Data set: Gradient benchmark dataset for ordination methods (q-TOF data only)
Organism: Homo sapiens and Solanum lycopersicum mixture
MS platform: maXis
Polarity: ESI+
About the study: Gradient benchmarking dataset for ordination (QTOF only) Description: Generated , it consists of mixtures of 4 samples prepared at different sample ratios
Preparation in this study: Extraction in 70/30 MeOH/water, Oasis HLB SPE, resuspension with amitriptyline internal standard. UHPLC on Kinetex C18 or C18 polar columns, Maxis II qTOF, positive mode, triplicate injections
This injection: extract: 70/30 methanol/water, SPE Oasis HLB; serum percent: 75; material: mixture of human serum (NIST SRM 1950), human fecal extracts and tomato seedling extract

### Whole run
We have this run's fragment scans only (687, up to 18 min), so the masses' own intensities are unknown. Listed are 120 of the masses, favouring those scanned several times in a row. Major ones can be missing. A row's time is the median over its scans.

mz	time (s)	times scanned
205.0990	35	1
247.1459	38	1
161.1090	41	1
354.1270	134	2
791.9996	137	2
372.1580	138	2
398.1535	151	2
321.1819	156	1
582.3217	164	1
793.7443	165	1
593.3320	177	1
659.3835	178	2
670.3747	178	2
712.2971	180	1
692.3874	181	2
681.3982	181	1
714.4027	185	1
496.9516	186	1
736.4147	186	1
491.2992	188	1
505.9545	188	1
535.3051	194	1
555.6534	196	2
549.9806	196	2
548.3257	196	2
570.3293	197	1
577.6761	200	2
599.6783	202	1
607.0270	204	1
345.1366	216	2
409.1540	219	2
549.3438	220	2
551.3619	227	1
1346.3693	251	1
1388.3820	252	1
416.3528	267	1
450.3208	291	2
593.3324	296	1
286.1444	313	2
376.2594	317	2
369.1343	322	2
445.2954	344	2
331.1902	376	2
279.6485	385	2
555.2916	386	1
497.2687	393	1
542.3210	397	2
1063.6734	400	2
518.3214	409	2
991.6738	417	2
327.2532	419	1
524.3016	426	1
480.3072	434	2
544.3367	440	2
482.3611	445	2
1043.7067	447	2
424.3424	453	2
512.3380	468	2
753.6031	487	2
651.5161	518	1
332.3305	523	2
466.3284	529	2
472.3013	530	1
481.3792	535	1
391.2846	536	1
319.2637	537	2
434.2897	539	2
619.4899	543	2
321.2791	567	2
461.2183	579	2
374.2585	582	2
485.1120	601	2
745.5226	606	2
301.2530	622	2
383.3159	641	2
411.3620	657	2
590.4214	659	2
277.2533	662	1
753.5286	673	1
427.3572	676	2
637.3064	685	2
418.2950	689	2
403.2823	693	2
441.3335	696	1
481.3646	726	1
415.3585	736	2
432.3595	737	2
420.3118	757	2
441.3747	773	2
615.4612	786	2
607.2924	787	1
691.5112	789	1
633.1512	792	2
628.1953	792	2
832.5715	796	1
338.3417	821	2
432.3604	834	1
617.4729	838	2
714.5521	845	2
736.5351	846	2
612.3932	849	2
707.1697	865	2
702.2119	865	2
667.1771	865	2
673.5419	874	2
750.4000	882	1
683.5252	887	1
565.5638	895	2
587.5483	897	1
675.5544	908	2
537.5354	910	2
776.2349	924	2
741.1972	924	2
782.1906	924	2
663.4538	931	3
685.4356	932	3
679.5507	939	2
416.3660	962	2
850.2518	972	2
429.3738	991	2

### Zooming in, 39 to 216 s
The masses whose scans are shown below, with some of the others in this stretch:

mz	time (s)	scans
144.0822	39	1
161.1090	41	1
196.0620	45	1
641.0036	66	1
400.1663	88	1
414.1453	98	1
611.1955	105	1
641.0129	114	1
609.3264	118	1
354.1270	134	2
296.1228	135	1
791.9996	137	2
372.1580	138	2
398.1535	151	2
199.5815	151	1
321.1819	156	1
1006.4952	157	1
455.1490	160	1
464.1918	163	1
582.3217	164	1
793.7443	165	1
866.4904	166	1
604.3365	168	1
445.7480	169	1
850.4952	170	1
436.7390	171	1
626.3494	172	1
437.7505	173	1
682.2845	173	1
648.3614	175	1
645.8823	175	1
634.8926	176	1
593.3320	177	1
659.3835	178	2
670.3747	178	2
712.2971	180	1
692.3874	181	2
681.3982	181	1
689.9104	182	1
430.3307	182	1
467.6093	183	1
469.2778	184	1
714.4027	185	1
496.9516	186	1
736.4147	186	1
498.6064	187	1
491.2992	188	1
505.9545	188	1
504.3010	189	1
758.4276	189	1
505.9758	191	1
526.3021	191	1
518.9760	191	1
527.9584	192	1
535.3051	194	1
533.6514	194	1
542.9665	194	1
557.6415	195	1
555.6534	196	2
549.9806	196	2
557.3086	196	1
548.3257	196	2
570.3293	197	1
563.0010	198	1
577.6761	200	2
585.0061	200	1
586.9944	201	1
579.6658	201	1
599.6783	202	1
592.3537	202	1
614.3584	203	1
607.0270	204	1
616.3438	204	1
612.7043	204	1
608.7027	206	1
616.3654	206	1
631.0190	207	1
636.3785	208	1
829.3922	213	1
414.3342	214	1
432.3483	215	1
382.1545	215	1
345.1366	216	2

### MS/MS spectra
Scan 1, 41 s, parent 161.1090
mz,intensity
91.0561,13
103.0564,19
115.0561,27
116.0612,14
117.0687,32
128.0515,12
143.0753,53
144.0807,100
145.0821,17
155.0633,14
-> Low-mass fragments fit 115.0561 C9H7+.

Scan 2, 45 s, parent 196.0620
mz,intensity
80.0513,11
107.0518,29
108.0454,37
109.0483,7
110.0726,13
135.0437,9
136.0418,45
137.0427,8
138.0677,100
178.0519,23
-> [M+H]+ of C9H9NO4; best candidate, uncertain: N-Acetyl Mesalazine, CC(=O)Nc1ccc(O)c(C(=O)O)c1. Estimated probability 0.57.
Annotated peaks: 178.0519 C9H8NO3+ (loss of H2O); 138.0677 C8H10O2+•; 135.0437 C8H7O2+ (loss of CH3NO2); 108.0454 C6H6NO+ (loss of C3H4O3)
Possible structures for C9H9NO4 [M+H]+ (probability): N-Acetyl Mesalazine, CC(=O)Nc1ccc(O)c(C(=O)O)c1 0.57; 4-acetamidosalicylic acid, CC(=O)Nc1ccc(C(=O)O)c(O)c1 0.04; none of these 0.39

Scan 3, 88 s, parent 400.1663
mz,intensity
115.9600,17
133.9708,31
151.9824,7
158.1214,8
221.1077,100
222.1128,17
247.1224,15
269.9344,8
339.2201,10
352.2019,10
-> [M+H]+ of C21H25N3O3S: Quetiapine Sulfoxide, [O-][S+]1c2ccccc2N=C(N2CCN(CCOCCO)CC2)c2ccccc21, or an isomer much like it. Estimated probability 0.90.
Annotated peaks: 352.2019 C21H26N3O2+ (loss of OS); 221.1077 C15H13N2+
Possible structures for C21H25N3O3S [M+H]+ (probability): Quetiapine Sulfoxide, [O-][S+]1c2ccccc2N=C(N2CCN(CCOCCO)CC2)c2ccccc21 0.45; [O-][N+]1(CCOCCO)CCN(C2=Nc3ccccc3Sc3ccccc32)CC1 0.07; none of these 0.48

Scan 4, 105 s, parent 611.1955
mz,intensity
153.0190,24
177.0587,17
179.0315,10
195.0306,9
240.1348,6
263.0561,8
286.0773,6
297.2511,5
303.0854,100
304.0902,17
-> Ion formula C28H35O15+; adduct and structure open. This scan alone may not settle the call.

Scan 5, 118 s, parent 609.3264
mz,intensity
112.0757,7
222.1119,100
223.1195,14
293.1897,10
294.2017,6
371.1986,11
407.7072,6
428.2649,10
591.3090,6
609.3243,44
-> C33H45N4O7+; most likely C33H44N4O7 as [M+H]+. No structure assigned. Estimated probability 0.77.
Annotated peaks: 609.3243 C33H45N4O7+ (precursor); 428.2649 C22H38NO7+; 371.1986 C21H27N2O4+; 294.2017 C12H28N3O5+; 112.0757 C6H10NO+

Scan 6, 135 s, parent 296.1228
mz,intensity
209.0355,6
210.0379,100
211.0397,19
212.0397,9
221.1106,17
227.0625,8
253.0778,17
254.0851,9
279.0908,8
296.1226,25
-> Likely c1ccc2c(c1)N=C(N1CCNCC1)c1ccccc1S2 (C17H17N3S, [M+H]+). Estimated probability 0.90. Class: Benzothiazepines.
Annotated peaks: 296.1226 C17H18N3S+ (precursor); 210.0379 C13H8NS+ from *C1=Nc2ccccc2Sc2ccccc21
Possible structures for C17H17N3S [M+H]+ (probability): c1ccc2c(c1)N=C(N1CCNCC1)c1ccccc1S2 0.90; none of these 0.10

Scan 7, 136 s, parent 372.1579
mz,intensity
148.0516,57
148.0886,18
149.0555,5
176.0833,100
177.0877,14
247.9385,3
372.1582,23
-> [M+H]+ of C19H22ClN5O; best candidate, uncertain: Trazodone, O=c1n(CCCN2CCN(c3cccc(Cl)c3)CC2)nc2ccccn12. This scan alone may not settle the call. Estimated probability 0.52.
Annotated peaks: 372.1582 C19H23ClN5O+ (precursor); 148.0516 C7H6N3O+
Possible structures for C19H22ClN5O [M+H]+ (probability): Trazodone, O=c1n(CCCN2CCN(c3cccc(Cl)c3)CC2)nc2ccccn12 0.52; O=c1n(CCCN2CCN(c3ccc(Cl)cc3)CC2)nc2ccccn12 0.07; O=c1n(CCCN2CCN(c3ccccc3Cl)CC2)nc2ccccn12 0.03; none of these 0.38

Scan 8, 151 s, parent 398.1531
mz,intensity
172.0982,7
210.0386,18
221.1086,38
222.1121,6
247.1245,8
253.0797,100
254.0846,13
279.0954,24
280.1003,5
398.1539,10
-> Likely O=C(O)COCCN1CCN(C2=Nc3ccccc3Sc3ccccc32)CC1 (C21H23N3O3S, [M+H]+). Estimated probability 0.74. Class: Benzothiazepines.
Annotated peaks: 398.1539 C21H24N3O3S+ (precursor); 279.0954 C17H15N2S+; 253.0797 C15H13N2S+; 247.1245 C17H15N2+; 221.1086 C15H13N2+; 210.0386 C13H8NS+ from *C1=Nc2ccccc2Sc2ccccc21; 172.0982 C8H14NO3+
Possible structures for C21H23N3O3S [M+H]+ (probability): O=C(O)COCCN1CCN(C2=Nc3ccccc3Sc3ccccc32)CC1 0.74; none of these 0.26

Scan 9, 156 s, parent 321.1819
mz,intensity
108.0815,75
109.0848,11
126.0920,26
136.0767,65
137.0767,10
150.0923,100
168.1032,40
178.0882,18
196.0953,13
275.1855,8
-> C17H25N2O4+; most likely C17H24N2O4 as [M+H]+. No structure assigned. Estimated probability 0.86.
Annotated peaks: 178.0882 C10H12NO2+; 168.1032 C9H14NO2+; 150.0923 C9H12NO+; 136.0767 C8H10NO+; 126.0920 C7H12NO+; 108.0815 C7H10N+

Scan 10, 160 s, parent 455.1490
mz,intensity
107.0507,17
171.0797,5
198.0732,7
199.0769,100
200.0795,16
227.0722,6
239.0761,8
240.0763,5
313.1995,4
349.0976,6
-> C28H23O6+; most likely C28H22O6 as [M+H]+. No structure assigned. This scan alone may not settle the call. Estimated probability 0.82.
Annotated peaks: 227.0722 C14H11O3+; 199.0769 C13H11O2+; 107.0507 C7H7O+
Possible structures for C28H22O6 [M+H]+ (probability): epsilon-viniferin, Oc1ccc(C=Cc2cc(O)cc3c2C(c2cc(O)cc(O)c2)C(c2ccc(O)cc2)O3)cc1 0.29; Oc1ccc(C=Cc2cc(O)cc3c2C(c2ccc(O)cc2O)C(c2ccc(O)cc2)O3)cc1 0.07; Gnetin c, Oc1ccc(C=Cc2cc(O)c3c(c2)OC(c2ccc(O)cc2)C3c2cc(O)cc(O)c2)cc1 0.03; none of these 0.61

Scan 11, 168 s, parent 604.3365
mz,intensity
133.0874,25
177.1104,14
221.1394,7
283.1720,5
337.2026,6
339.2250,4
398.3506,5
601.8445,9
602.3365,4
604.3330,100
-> Low-mass fragments fit 133.0874 C6H13O3+. Possible markers: 133.0874 (polyethylene glycol unit).

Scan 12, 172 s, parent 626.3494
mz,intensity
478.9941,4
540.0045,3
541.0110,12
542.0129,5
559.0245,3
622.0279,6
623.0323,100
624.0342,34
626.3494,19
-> Ion formula probably C30H53NNaO11+. Another ion of the same compound would help confirm this. Some main peaks are unassigned, so the spectrum may be mixed.

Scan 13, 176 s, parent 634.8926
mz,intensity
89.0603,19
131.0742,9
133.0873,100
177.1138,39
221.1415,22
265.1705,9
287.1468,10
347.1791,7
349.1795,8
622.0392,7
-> Low-mass fragments fit 133.0873 C6H13O3+, 89.0603 C4H9O2+. Possible markers: 133.0873 (polyethylene glycol unit), 89.0603 (polyethylene glycol unit).

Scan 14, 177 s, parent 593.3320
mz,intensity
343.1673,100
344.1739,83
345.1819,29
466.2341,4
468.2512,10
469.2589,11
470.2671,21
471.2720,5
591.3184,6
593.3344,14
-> C33H45N4O6+; most likely C33H44N4O6 as [M+H]+. No structure assigned. Estimated probability 0.88.
Annotated peaks: 593.3344 C33H45N4O6+ (precursor); 470.2671 C26H36N3O5+; 469.2589 C28H37O6+; 468.2512 C26H34N3O5+; 466.2341 C26H32N3O5+; 345.1819 C19H25N2O4+; 344.1739 C19H24N2O4+•; 343.1673 C19H23N2O4+
Possible structures for C33H44N4O6 [M+H]+ (probability): CCC1=C(C)C(=O)NC1CC1=NC(=Cc2[nH]c(CC3NC(=O)C(CC)C3C)c(C)c2CCC(=O)O)C(CCC(=O)O)=C1C (in silico) 0.12; CCC=C(C)C(Cc1[nH]c(C=C2N=C(CC3NC(=O)C(C)=C3CC)C(C)=C2CCC(=O)O)c(CCC(=O)O)c1C)NC=O 0.04; none of these 0.84

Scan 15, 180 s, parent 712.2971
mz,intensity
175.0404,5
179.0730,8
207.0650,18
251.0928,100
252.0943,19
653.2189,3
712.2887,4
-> Formula candidates: C37H46NO13+, score 0.13.

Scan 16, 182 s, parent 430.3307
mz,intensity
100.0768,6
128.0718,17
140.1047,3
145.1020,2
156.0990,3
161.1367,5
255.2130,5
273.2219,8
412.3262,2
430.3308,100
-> C27H44NO3+; most likely C27H43NO3 as [M+H]+. No structure assigned. Estimated probability 0.84. Class: Steroids and steroid derivatives.
Annotated peaks: 430.3308 C27H44NO3+ (precursor); 412.3262 C27H42NO2+ (loss of H2O); 273.2219 C19H29O+; 255.2130 C19H27+; 145.1020 C11H13+; 128.0718 C6H10NO2+; 100.0768 C5H10NO+

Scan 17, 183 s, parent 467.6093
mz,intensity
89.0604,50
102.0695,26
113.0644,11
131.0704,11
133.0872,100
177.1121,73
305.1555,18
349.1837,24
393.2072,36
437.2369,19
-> Low-mass fragments fit 133.0872 C6H13O3+, 89.0604 C4H9O2+. Possible markers: 133.0872 (polyethylene glycol unit), 89.0604 (polyethylene glycol unit).

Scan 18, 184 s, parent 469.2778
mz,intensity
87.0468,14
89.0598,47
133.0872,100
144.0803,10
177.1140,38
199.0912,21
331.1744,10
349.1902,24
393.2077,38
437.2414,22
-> Low-mass fragments fit 133.0872 C6H13O3+, 89.0598 C4H9O2+. Possible markers: 133.0872 (polyethylene glycol unit), 89.0598 (polyethylene glycol unit).

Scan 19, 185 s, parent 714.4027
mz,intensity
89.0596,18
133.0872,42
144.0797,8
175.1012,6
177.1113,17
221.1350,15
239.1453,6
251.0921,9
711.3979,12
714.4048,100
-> Low-mass fragments fit 133.0872 C6H13O3+, 89.0596 C4H9O2+. Possible markers: 133.0872 (polyethylene glycol unit), 89.0596 (polyethylene glycol unit).

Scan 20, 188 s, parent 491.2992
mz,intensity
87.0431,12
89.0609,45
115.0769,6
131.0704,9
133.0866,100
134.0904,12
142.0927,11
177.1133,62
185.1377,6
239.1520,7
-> Low-mass fragments fit 115.0769 C6H11O2+, 89.0609 C4H9O2+. Possible markers: 89.0609 (polyethylene glycol unit).

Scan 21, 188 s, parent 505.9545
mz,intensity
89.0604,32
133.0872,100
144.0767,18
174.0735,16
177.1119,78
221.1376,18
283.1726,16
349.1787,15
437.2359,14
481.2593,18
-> Low-mass fragments fit 144.0767 C5H10N3O2+, 133.0872 C6H13O3+, 89.0604 C4H9O2+. Possible markers: 133.0872 (polyethylene glycol unit), 89.0604 (polyethylene glycol unit).

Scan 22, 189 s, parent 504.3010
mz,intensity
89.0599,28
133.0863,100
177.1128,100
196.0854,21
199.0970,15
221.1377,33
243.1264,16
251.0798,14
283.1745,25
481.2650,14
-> C21H46NO12+; most likely C21H42O12 as [M+NH4]+. No structure assigned. This scan alone may not settle the call. Estimated probability 0.78.
Annotated peaks: 283.1745 C12H27O7+; 251.0798 C12H13NO5+•; 243.1264 C15H17NO2+•; 199.0970 C10H15O4+; 177.1128 C8H17O4+; 133.0863 C6H13O3+; 89.0599 C4H9O2+
Possible structures for C21H42O12 [M+NH4]+ (probability): COC(=O)COCCOCCOCCOCCOCCOCCOCCOCCOCCO 0.23; O=C(O)CCOCCOCCOCCOCCOCCOCCOCCOCCOCCO 0.19; none of these 0.58

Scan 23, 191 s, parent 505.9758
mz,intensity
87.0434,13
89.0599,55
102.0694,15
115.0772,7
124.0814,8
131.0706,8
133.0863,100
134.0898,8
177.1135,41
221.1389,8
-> Low-mass fragments fit 89.0599 C4H9O2+, 87.0434 C4H7O2+. Possible markers: 89.0599 (polyethylene glycol unit).

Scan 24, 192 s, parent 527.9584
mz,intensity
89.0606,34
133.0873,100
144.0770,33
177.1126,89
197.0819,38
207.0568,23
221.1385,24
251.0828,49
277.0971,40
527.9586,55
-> Low-mass fragments fit 133.0873 C6H13O3+, 89.0606 C4H9O2+. Possible markers: 133.0873 (polyethylene glycol unit), 89.0606 (polyethylene glycol unit).

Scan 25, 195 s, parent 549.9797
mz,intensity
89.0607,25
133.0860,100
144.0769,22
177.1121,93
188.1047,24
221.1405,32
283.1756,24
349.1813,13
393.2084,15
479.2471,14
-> Low-mass fragments fit 144.0769 C5H10N3O2+, 89.0607 C4H9O2+. Possible markers: 89.0607 (polyethylene glycol unit).

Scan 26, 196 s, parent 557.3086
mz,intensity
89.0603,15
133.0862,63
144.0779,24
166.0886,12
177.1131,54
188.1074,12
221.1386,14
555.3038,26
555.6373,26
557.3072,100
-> [M+Na]+ of C30H46O8; a weak lead is Neriifolin, COC1C(O)C(C)OC(OC2CCC3(C)C(CCC4C3CCC3(C)C(C5=CC(=O)OC5)CCC43O)C2)C1O or something close to it. Estimated probability 0.50.

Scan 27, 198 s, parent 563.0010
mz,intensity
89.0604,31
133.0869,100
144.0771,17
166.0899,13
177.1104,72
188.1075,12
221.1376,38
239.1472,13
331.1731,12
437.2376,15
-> Low-mass fragments fit 89.0604 C4H9O2+. Possible markers: 89.0604 (polyethylene glycol unit).

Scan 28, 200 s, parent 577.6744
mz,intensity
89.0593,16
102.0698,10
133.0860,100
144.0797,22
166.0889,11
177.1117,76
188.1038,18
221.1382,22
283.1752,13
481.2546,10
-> Low-mass fragments fit 89.0593 C4H9O2+. Possible markers: 89.0593 (polyethylene glycol unit).

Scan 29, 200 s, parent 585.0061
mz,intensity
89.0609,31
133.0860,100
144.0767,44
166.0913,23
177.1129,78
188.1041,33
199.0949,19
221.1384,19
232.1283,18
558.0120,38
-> Low-mass fragments fit 144.0767 C5H10N3O2+, 89.0609 C4H9O2+. Possible markers: 89.0609 (polyethylene glycol unit).

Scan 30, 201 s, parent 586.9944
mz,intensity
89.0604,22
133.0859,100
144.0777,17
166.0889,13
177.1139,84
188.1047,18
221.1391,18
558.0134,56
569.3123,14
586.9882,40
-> Low-mass fragments fit 89.0604 C4H9O2+. Possible markers: 89.0604 (polyethylene glycol unit).

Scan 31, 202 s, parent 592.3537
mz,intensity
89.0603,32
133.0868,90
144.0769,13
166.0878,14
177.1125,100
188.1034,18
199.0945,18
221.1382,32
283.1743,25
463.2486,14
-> Low-mass fragments fit 144.0769 C5H10N3O2+, 89.0603 C4H9O2+. Possible markers: 89.0603 (polyethylene glycol unit).

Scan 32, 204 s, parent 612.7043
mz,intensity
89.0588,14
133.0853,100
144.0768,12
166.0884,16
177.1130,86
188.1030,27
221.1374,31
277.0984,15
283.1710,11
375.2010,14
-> Low-mass fragments fit 166.0884 C9H12NO2+, 144.0768 C5H10N3O2+.

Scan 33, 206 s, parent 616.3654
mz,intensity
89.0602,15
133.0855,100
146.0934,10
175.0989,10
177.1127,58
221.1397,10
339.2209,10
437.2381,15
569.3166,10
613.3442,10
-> Ion formula probably C26H54N3O13+. Estimated probability 0.66.
Annotated peaks: 437.2381 C20H37O10+; 221.1397 C10H21O5+; 177.1127 C8H17O4+; 175.0989 C11H13NO+•; 146.0934 C5H12N3O2+; 89.0602 C4H9O2+
Possible structures for C26H53N3O13 [M+H]+ (probability): [N-]=[N+]=NCCOCCOCCOCCOCCOCCOCCOCCOCCOCCOCCOCCOCCO 0.40; none of these 0.60

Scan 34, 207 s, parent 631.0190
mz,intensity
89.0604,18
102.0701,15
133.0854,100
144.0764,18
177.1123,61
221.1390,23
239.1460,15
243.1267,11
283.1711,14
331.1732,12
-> Low-mass fragments fit 144.0764 C5H10N3O2+, 89.0604 C4H9O2+. Possible markers: 89.0604 (polyethylene glycol unit).

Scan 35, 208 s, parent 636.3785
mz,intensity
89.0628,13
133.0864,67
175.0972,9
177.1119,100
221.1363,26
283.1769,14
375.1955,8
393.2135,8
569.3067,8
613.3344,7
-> Ion formula probably C27H58NO15+. Estimated probability 0.54.
Annotated peaks: 283.1769 C12H27O7+; 177.1119 C8H17O4+; 175.0972 C8H15O4+; 133.0864 C6H13O3+
Possible structures for C27H54O15 [M+NH4]+ (probability): O=C(CCOCCOCCOCCOCCOCCOCCO)OCCOCCOCCOCCOCCOCCO (in silico) 0.11; none of these 0.89

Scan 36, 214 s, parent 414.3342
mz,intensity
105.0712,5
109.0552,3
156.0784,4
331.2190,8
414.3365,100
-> Ion formula probably C27H44NO2+. This scan alone may not settle the call.

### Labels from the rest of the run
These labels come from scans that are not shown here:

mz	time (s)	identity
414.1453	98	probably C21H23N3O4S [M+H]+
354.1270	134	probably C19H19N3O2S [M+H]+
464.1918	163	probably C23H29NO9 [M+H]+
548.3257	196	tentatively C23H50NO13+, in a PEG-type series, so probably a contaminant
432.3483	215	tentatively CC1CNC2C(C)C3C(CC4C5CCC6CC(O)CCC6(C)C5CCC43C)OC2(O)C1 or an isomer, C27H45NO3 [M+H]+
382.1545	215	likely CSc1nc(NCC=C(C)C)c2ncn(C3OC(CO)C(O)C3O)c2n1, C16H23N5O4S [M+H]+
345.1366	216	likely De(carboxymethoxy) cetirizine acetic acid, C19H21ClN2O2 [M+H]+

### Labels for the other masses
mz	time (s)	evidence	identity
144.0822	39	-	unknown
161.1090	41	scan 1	unknown
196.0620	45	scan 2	tentatively N-Acetyl Mesalazine, C9H9NO4 [M+H]+
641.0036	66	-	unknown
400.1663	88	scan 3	Quetiapine Sulfoxide or an isomer, C21H25N3O3S [M+H]+
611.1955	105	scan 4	probably C28H35O15+
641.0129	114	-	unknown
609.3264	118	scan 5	probably C33H44N4O7 [M+H]+
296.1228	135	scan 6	likely c1ccc2c(c1)N=C(N1CCNCC1)c1ccccc1S2, C17H17N3S [M+H]+
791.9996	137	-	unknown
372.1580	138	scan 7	tentatively Trazodone, C19H22ClN5O [M+H]+
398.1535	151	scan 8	likely O=C(O)COCCN1CCN(C2=Nc3ccccc3Sc3ccccc32)CC1, C21H23N3O3S [M+H]+
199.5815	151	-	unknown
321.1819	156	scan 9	probably C17H24N2O4 [M+H]+
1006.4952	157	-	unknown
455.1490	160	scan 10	probably C28H22O6 [M+H]+
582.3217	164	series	probably a PEG-type polymer or detergent, in a series with steps of C2H4O
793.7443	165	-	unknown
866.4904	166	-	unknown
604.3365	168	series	probably a PEG-type polymer or detergent, in a series with steps of C2H4O
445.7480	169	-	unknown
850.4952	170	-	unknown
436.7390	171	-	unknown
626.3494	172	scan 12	tentatively C30H53NNaO11+ (the spectrum may be mixed), in a PEG-type series, so probably a contaminant
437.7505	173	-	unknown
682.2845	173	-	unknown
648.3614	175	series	probably a PEG-type polymer or detergent, in a series with steps of C2H4O
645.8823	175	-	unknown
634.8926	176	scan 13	unknown
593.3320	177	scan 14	probably C33H44N4O6 [M+H]+
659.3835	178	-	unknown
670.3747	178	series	probably a PEG-type polymer or detergent, in a series with steps of C2H4O
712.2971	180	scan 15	unknown
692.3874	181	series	probably a PEG-type polymer or detergent, in a series with steps of C2H4O
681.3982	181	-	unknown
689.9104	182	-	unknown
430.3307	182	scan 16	probably C27H43NO3 [M+H]+
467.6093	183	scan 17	unknown
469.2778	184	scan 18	unknown
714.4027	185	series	probably a PEG-type polymer or detergent, in a series with steps of C2H4O
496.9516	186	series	probably a PEG-type polymer or detergent, in a series with steps of C2H4O
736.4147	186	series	probably a PEG-type polymer or detergent, in a series with steps of C2H4O
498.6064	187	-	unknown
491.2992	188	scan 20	unknown
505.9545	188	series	probably a PEG-type polymer or detergent, in a series with steps of C2H4O
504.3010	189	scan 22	probably C21H42O12 [M+NH4]+, in a PEG-type series, so probably a contaminant
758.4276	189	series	probably a PEG-type polymer or detergent, in a series with steps of C2H4O
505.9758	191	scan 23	unknown
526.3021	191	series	probably a PEG-type polymer or detergent, in a series with steps of C2H4O
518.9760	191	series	probably a PEG-type polymer or detergent, in a series with steps of C2H4O
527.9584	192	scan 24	unknown
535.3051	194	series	probably a PEG-type polymer or detergent, in a series with steps of C2H4O
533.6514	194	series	probably a PEG-type polymer or detergent, in a series with steps of C2H4O
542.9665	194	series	probably a PEG-type polymer or detergent, in a series with steps of C2H4O
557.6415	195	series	probably a PEG-type polymer or detergent, in a series with steps of C2H4O
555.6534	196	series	probably a PEG-type polymer or detergent, in a series with steps of C2H4O
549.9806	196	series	probably a PEG-type polymer or detergent, in a series with steps of C2H4O
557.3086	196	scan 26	tentatively Neriifolin or an isomer, C30H46O8 [M+Na]+
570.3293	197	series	probably a PEG-type polymer or detergent, in a series with steps of C2H4O
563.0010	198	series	probably a PEG-type polymer or detergent, in a series with steps of C2H4O
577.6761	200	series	probably a PEG-type polymer or detergent, in a series with steps of C2H4O
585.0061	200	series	probably a PEG-type polymer or detergent, in a series with steps of C2H4O
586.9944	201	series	probably a PEG-type polymer or detergent, in a series with steps of C2H4O
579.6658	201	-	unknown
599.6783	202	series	probably a PEG-type polymer or detergent, in a series with steps of C2H4O
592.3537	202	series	probably a PEG-type polymer or detergent, in a series with steps of C2H4O
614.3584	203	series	probably a PEG-type polymer or detergent, in a series with steps of C2H4O
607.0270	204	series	probably a PEG-type polymer or detergent, in a series with steps of C2H4O
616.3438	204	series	probably a PEG-type polymer or detergent, in a series with steps of C2H4O
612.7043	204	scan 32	unknown
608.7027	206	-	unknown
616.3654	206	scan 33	tentatively C26H54N3O13+
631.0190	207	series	probably a PEG-type polymer or detergent, in a series with steps of C2H4O
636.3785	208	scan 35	tentatively C27H58NO15+
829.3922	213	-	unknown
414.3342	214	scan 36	tentatively C27H44NO2+